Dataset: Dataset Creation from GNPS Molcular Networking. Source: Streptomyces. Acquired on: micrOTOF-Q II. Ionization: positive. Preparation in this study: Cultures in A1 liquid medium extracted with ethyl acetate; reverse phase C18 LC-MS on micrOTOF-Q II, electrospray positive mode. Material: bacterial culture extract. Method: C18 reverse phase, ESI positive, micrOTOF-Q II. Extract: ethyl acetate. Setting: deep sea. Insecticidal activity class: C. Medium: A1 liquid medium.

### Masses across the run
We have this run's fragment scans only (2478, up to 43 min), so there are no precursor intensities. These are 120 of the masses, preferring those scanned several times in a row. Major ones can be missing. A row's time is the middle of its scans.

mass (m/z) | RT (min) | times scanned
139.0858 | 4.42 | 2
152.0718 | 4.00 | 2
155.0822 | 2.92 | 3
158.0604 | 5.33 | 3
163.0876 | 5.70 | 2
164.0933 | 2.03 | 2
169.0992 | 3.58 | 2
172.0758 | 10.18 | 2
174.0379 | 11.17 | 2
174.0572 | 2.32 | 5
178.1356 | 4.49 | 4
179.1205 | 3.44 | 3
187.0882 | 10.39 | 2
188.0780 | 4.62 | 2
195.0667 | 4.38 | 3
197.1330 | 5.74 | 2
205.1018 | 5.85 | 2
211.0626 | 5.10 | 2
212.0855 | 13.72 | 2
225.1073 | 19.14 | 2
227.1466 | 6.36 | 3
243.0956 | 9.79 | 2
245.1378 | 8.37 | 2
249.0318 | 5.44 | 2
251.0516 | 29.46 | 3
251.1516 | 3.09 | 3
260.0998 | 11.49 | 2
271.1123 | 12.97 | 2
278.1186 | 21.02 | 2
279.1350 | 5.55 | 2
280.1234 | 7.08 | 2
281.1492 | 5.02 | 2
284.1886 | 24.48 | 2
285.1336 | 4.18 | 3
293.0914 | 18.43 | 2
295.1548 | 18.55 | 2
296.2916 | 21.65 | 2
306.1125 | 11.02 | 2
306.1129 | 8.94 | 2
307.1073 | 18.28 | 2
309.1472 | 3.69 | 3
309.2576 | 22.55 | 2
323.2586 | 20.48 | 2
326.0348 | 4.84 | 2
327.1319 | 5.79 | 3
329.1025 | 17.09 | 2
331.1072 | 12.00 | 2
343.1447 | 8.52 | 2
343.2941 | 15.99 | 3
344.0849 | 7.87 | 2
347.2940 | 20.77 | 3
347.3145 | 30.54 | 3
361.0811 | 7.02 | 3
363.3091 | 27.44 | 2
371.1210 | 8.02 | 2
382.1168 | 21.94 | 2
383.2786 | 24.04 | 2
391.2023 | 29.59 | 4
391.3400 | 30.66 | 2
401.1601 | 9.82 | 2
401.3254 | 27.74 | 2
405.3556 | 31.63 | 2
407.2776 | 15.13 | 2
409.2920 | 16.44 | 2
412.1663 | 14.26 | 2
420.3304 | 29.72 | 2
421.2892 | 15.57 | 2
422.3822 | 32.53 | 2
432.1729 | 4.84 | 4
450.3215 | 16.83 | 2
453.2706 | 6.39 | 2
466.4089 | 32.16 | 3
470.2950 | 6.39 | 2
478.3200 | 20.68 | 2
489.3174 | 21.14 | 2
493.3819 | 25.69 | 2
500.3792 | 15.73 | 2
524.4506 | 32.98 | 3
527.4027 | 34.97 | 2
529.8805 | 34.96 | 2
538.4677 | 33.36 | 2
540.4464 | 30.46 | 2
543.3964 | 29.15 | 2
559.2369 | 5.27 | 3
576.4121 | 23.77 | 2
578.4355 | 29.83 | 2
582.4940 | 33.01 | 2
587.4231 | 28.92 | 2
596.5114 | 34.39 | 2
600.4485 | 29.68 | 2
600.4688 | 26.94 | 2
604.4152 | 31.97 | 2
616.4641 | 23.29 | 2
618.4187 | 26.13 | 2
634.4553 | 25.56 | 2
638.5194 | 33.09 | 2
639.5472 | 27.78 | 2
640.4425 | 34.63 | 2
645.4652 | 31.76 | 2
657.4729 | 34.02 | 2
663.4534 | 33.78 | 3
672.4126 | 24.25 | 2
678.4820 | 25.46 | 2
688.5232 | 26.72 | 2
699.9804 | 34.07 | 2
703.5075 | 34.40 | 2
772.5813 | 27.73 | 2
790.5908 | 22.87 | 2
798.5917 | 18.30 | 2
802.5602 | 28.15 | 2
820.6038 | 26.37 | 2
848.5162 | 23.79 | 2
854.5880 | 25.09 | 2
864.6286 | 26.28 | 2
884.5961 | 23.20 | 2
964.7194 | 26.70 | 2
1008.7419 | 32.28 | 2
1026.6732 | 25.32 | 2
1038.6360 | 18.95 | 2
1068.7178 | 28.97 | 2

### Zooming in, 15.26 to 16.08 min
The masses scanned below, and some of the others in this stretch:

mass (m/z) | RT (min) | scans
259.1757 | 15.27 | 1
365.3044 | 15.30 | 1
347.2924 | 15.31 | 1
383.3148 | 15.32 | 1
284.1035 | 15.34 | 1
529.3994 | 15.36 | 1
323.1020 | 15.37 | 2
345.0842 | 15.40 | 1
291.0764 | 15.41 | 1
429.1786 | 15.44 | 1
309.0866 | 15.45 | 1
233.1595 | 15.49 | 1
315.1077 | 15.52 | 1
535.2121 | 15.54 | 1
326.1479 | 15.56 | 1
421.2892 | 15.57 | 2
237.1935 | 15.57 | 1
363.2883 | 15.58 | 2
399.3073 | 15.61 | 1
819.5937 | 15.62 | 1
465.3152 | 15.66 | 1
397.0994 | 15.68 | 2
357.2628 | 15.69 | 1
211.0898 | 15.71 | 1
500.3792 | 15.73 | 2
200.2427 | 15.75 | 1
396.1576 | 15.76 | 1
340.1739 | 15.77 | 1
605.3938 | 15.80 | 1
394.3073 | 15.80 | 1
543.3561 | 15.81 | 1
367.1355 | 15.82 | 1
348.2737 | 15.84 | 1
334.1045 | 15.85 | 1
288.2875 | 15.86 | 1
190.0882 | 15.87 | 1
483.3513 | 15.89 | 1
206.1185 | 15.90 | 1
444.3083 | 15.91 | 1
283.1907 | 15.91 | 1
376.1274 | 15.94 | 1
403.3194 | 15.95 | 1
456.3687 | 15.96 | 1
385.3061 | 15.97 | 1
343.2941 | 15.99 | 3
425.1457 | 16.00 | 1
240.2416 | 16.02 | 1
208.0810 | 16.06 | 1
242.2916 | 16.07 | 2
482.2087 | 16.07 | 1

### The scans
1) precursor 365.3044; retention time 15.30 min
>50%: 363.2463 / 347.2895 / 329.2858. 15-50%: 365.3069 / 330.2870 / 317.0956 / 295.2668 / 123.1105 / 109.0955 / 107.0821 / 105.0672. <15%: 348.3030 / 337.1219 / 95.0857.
Composition C23H41O3+; not identified further. Much of the strong signal is not assigned to this ion.

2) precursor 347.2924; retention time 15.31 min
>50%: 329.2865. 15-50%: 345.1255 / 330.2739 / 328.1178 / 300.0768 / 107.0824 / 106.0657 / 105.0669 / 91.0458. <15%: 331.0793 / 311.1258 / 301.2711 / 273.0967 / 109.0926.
Small ions: 106.0657 C7H8N+. No confident formula. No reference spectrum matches.

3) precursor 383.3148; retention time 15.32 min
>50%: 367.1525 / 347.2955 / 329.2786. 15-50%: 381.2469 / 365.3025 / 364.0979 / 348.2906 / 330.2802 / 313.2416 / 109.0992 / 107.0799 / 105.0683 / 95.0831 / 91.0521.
Best ion formula, uncertain: C23H43O4+. Much of the strong signal is not assigned to this ion.

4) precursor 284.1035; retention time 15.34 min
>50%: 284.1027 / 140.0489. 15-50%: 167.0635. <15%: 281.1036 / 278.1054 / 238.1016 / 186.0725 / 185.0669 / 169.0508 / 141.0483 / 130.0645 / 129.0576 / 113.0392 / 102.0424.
Small ions: 130.0645 C9H8N+, 113.0392 C9H5+. No confident formula. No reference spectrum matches.

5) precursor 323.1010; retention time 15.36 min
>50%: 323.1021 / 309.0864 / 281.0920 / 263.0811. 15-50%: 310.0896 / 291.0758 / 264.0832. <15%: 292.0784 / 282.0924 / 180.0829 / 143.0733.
[M+H]+ of C18H14N2O4; best candidate, uncertain: COC(=O)c1cc2c([nH]c3ccccc32)c(-c2ccc(CO)o2)n1.
Fragment ions: m/z 263.0811 C16H11N2O2+ (loss of C2H4O2) | m/z 281.0920 C16H13N2O3+ (loss of C2H2O) | m/z 291.0758 C17H11N2O3+ (loss of CH4O) | m/z 309.0864 C17H13N2O4+ (loss of CH2) | m/z 323.1021 precursor
Structure candidates for C18H14N2O4 [M+H]+, most likely first: 0.60 COC(=O)c1cc2c([nH]c3ccccc32)c(-c2ccc(CO)o2)n1 | 0.40 something else

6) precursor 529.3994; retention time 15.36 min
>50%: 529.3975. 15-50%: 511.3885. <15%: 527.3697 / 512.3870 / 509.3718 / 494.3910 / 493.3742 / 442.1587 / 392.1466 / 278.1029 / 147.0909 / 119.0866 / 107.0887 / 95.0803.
Composition C32H53N2O4+; not identified further.
Fragment ions: m/z 147.0909 C9H11N2+ | m/z 493.3742 C32H49N2O2+ (loss of 2 H2O) | m/z 511.3885 C32H51N2O3+ (loss of H2O) | m/z 529.3975 precursor

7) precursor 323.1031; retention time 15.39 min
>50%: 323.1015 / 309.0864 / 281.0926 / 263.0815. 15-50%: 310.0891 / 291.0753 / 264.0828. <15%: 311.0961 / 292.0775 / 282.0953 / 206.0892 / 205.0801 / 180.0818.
[M+H]+ of C18H14N2O4; best candidate, uncertain: COC(=O)c1cc2c([nH]c3ccccc32)c(-c2ccc(CO)o2)n1.
Fragment ions: m/z 263.0815 C16H11N2O2+ (loss of C2H4O2) | m/z 281.0926 C16H13N2O3+ (loss of C2H2O) | m/z 291.0753 C17H11N2O3+ (loss of CH4O) | m/z 309.0864 C17H13N2O4+ (loss of CH2) | m/z 323.1015 precursor
Structure candidates for C18H14N2O4 [M+H]+, most likely first: 0.60 COC(=O)c1cc2c([nH]c3ccccc32)c(-c2ccc(CO)o2)n1 | 0.40 something else

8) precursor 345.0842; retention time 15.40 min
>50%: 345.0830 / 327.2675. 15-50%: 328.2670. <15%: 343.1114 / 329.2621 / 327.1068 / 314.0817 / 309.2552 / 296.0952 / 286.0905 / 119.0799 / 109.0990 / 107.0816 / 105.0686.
Comes out with scan 5, and the two masses fit one molecule, C18H14N2O4, as [M+H]+ there and [M+Na]+ here. So this ion is probably C18H14N2NaO4+.

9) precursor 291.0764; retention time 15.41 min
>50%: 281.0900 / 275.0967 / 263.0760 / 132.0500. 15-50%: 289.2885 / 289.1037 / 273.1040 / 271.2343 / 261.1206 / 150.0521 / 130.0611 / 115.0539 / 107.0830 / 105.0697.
Small ions: 115.0539 C9H7+, 105.0697 C8H9+. No confident formula. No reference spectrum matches.

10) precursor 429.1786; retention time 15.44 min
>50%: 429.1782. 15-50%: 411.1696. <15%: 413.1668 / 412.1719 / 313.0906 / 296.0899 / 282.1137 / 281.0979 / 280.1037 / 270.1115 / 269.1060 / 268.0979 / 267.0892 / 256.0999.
Level 4: C19H21FN8O3 | [M+H]+.
Fragment ions: m/z 267.0892 C11H12FN4O3+ | m/z 268.0979 C14H11FN5+ | m/z 280.1037 C14H12N6O+• | m/z 282.1137 C15H13FN5+ | m/z 411.1696 C19H20FN8O2+ (loss of H2O) | m/z 429.1782 precursor

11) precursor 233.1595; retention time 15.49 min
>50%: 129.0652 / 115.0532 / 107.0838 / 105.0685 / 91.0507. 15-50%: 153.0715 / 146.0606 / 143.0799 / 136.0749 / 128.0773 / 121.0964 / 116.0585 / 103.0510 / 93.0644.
No confident formula. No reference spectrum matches.

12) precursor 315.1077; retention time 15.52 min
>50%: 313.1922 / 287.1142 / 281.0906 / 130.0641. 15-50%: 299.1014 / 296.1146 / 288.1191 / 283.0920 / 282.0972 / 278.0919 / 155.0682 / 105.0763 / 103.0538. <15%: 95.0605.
Small ions: 130.0641 C9H8N+, 103.0538 C8H7+, 95.0605 C5H7N2+. No confident formula. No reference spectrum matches.

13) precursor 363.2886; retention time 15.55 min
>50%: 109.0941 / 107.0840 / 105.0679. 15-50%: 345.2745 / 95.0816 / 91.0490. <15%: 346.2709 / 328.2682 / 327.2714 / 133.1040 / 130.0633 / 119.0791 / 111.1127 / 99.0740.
Composition C23H39O3+; not identified further. Much of the strong signal is not assigned to this ion.

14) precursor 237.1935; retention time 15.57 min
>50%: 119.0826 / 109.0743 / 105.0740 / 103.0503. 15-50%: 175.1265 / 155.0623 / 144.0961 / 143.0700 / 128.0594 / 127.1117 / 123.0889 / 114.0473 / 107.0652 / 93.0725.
Small ions: 127.1117 C8H15O+. No confident formula. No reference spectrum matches.

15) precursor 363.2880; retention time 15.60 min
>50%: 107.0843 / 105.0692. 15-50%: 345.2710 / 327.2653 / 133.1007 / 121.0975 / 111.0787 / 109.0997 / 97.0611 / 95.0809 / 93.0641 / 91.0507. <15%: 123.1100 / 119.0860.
Best ion formula, uncertain: C23H39O3+. This scan alone may not settle the call.
Fragment ions: m/z 105.0692 C8H9+ | m/z 107.0843 C8H11+ | m/z 109.0997 C8H13+ | m/z 111.0787 C7H11O+ | m/z 119.0860 C9H11+ | m/z 133.1007 C10H13+ | m/z 327.2653 C23H35O+ (loss of 2 H2O)
Structure candidates for C23H38O3 [M+H]+, most likely first: 0.09 Norlithocholic acid, CC(CC(=O)O)C1CCC2C3CCC4CC(O)CCC4(C)C3CCC12C | 0.05 CC1(C)OCC(C2(C)CCC3(C)C(CC=C4C3CCCC4(C)CO)C2)O1 | 0.05 CC1CC2C(CCC3(C)C2CC2(CC2)C3(C)O)C2(C)CCC(O)CC12O | 0.81 something else

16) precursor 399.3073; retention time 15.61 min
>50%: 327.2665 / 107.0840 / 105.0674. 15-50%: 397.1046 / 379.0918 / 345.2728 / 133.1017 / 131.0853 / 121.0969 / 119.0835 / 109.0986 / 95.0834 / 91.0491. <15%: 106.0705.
Mass differences fit 3 H2O to 345.2728. Small ions: 133.1017 C10H13+, 131.0853 C10H11+. No confident formula. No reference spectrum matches.

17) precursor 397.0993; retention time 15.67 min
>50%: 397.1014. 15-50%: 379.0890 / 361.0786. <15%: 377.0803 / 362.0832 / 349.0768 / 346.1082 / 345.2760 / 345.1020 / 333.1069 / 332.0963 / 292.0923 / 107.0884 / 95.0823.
Mass differences fit H2O to 379.0890, 2 H2O to 361.0786. No confident formula. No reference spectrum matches.

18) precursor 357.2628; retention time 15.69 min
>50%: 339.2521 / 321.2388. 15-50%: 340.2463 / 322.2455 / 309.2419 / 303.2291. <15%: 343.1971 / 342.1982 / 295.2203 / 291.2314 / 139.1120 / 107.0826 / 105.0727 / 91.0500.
Likely formula C20H36O5 ([M+H]+, ion C20H37O5+).
Fragment ions: m/z 139.1120 C9H15O+ | m/z 291.2314 C19H31O2+ | m/z 303.2291 C20H31O2+ (loss of 3 H2O) | m/z 309.2419 C19H33O3+ (loss of CH4O2) | m/z 321.2388 C20H33O3+ (loss of 2 H2O) | m/z 339.2521 C20H35O4+ (loss of H2O)

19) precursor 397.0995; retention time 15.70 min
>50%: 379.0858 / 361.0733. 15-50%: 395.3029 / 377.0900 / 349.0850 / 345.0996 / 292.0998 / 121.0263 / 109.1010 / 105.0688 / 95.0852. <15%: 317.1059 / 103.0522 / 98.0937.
Mass differences fit H2O to 379.0858, HF to 377.0900. Small ions: 109.1010 C8H13+, 95.0852 C7H11+. Tentative formulas, best first: C18H16F3N2O5+ 0.44. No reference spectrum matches.

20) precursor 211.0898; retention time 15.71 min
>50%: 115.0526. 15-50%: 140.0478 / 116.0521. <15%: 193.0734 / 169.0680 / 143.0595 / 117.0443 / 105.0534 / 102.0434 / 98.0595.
Tentative formulas, best first: C10H15N2OS+ 0.52. The first would be C10H14N2OS as [M+H]+. If C10H15N2OS+: fragments: 116.0521 C5H10NS+, 115.0526 C9H7+. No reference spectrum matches.

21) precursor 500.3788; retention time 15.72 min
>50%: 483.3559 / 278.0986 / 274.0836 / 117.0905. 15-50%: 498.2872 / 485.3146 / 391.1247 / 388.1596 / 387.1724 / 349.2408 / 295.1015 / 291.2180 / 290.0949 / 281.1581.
Best ion formula, uncertain: C24H54NO9+. This spectrum alone may not be enough to confirm it. Much of the strong signal is not assigned to this ion.

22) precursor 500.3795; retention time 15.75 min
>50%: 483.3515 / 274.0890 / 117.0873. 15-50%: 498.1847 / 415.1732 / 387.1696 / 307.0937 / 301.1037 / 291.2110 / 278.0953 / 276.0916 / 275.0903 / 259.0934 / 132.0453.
Best ion formula, uncertain: C24H54NO9+. This spectrum alone may not be enough to confirm it. Much of the strong signal is not assigned to this ion.

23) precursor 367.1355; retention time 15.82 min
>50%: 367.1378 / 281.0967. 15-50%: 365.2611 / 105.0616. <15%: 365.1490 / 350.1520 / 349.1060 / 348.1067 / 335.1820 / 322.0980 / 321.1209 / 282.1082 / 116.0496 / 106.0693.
Small ions: 116.0496 C8H6N+. No confident formula. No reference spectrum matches.

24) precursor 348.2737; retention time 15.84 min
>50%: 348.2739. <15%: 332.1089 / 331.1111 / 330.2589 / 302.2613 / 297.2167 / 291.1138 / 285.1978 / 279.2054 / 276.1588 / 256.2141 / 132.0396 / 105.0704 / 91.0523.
Best ion formula, uncertain: C18H38NO5+. This spectrum alone may not be enough to confirm it.

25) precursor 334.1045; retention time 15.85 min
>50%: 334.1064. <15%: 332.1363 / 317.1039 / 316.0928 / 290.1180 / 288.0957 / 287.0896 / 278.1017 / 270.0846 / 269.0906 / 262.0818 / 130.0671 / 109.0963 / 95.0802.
Mass differences fit H2O to 316.0928. No confident formula. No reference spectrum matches.

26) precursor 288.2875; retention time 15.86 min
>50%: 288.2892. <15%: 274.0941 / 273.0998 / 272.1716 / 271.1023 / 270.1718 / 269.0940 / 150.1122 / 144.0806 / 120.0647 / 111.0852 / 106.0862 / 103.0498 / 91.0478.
Small ions: 106.0862 C4H12NO2+. No confident formula. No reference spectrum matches.

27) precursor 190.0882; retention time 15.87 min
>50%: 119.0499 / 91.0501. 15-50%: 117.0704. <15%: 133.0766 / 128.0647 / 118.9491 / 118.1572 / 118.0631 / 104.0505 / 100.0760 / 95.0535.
Small ions: 117.0704 C9H9+, 100.0760 C5H10NO+. No confident formula. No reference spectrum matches.

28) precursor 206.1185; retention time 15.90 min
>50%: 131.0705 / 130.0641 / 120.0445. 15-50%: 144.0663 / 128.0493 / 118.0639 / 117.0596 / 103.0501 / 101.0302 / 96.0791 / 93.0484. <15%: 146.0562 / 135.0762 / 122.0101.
Best ion formula, uncertain: C12H16NO2+. Much of the strong signal is not assigned to this ion.

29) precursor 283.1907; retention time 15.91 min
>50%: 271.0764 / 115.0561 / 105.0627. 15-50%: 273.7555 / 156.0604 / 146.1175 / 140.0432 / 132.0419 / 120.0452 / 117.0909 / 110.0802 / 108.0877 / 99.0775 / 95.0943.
Small ions: 146.1175 C7H16NO2+. No confident formula. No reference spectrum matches.

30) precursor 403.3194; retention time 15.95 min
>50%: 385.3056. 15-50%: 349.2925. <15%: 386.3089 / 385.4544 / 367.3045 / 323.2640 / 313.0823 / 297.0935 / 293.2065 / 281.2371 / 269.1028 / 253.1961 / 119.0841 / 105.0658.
Likely formula C26H42O3 ([M+H]+, ion C26H43O3+).
Fragment ions: m/z 119.0841 C9H11+ | m/z 385.3056 C26H41O2+ (loss of H2O)
Structure candidates for C26H42O3 [M+H]+, most likely first: 0.20 CC(=O)C12CCCCC1CC1C3CC(C)C4(O)CC(O)CCC4(C)C3CCC12C | 0.05 CC(CCCC(C)(C)O)C1CCC2C(C=CC3=CC(O)CC(O)C3)=CCCC21C | 0.05 CC(CCCC(C)(C)O)C1CCC2C(=CC=C3CC(O)CCC3=O)CCCC21C | 0.70 something else

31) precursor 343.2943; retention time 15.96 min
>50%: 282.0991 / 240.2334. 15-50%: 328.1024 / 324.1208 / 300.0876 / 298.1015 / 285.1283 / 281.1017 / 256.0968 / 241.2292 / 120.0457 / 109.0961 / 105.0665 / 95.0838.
Best ion formula, uncertain: C19H39N2O3+. Much of the strong signal is not assigned to this ion.

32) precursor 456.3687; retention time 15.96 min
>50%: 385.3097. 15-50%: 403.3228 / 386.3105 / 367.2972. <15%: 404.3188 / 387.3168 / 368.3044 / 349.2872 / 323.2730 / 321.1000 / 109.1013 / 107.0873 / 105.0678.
Likely formula C26H46O5 ([M+NH4]+, ion C26H50NO5+). Likely class: Steroids and steroid derivatives. This scan alone may not settle the call.
Fragment ions: m/z 323.2730 C24H35+ | m/z 367.2972 C26H39O+ | m/z 385.3097 C26H41O2+
Structure candidates for C26H46O5 [M+NH4]+, most likely first: 0.09 CC(O)C(O)CCC(C)C1CCC2C3C(O)CC4CC(O)CCC4(C)C3CC(O)C12C | 0.05 CC(CCC(O)CCO)C1CCC2C3C(O)CC4CC(O)CCC4(C)C3CC(O)C12C | 0.86 something else

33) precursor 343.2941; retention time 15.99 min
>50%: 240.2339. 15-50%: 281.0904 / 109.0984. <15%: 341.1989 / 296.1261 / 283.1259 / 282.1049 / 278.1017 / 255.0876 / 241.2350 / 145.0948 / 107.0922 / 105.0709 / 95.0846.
Best ion formula, uncertain: C19H39N2O3+.

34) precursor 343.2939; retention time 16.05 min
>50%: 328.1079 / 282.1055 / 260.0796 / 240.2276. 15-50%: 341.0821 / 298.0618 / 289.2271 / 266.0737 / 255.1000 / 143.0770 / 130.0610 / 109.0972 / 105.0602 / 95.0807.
No confident formula. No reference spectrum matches.

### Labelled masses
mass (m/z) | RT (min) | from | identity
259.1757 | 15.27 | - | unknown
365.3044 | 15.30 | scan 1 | probably C23H41O3+ (the spectrum may be mixed)
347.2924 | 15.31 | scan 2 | unknown
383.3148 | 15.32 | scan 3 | tentatively C23H43O4+ (the spectrum may be mixed)
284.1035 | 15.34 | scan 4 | unknown
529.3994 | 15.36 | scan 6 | C32H53N2O4+
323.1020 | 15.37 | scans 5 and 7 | tentatively COC(=O)c1cc2c([nH]c3ccccc32)c(-c2ccc(CO)o2)n1, C18H14N2O4 [M+H]+
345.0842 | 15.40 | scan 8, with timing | probably [M+Na]+ of the molecule that gives 323.1020 (C18H14N2O4)
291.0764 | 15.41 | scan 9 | unknown
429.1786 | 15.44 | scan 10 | probably C19H21FN8O3 [M+H]+
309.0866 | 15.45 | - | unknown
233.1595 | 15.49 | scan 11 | unknown
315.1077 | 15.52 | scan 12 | unknown
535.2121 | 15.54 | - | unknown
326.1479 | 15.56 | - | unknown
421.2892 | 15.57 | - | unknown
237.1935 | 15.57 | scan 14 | unknown
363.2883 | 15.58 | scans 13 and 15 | probably C23H39O3+ (the spectrum may be mixed)
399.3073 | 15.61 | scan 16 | unknown
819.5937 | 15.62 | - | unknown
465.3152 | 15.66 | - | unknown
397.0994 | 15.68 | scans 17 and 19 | unknown
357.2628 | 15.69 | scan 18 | probably C20H36O5 [M+H]+
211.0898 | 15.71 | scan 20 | unknown
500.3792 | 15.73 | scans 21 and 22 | tentatively C24H54NO9+ (the spectrum may be mixed)
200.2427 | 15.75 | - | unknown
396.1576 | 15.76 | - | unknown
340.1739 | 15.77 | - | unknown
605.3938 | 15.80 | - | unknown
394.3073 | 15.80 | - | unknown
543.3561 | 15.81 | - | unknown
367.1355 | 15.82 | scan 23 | unknown
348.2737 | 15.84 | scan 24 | tentatively C18H38NO5+
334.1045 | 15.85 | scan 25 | unknown
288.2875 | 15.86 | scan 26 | unknown
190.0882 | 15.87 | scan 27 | unknown
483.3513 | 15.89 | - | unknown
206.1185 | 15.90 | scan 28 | tentatively C12H16NO2+ (the spectrum may be mixed)
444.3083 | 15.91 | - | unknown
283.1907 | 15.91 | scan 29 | unknown
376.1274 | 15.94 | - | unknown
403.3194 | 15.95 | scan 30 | probably C26H42O3 [M+H]+
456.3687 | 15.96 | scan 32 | probably C26H46O5 [M+NH4]+
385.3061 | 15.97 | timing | probably [M+H-H2O]+ of the molecule that gives 403.3194 (C26H42O3)
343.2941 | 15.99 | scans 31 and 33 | tentatively C19H39N2O3+ (the spectrum may be mixed)
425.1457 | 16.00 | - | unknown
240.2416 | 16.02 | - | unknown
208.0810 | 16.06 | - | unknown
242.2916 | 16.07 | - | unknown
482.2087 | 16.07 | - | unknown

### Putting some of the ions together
- At 15.37 min, 2 masses probably come from one molecule, tentatively COC(=O)c1cc2c([nH]c3ccccc32)c(-c2ccc(CO)o2)n1 (C18H14N2O4): 323.1020 [M+H]+ and 345.0842 [M+Na]+.
- At 15.95 min, 2 masses probably come from one molecule, C26H42O3: 403.3194 [M+H]+ and 385.3061 [M+H-H2O]+.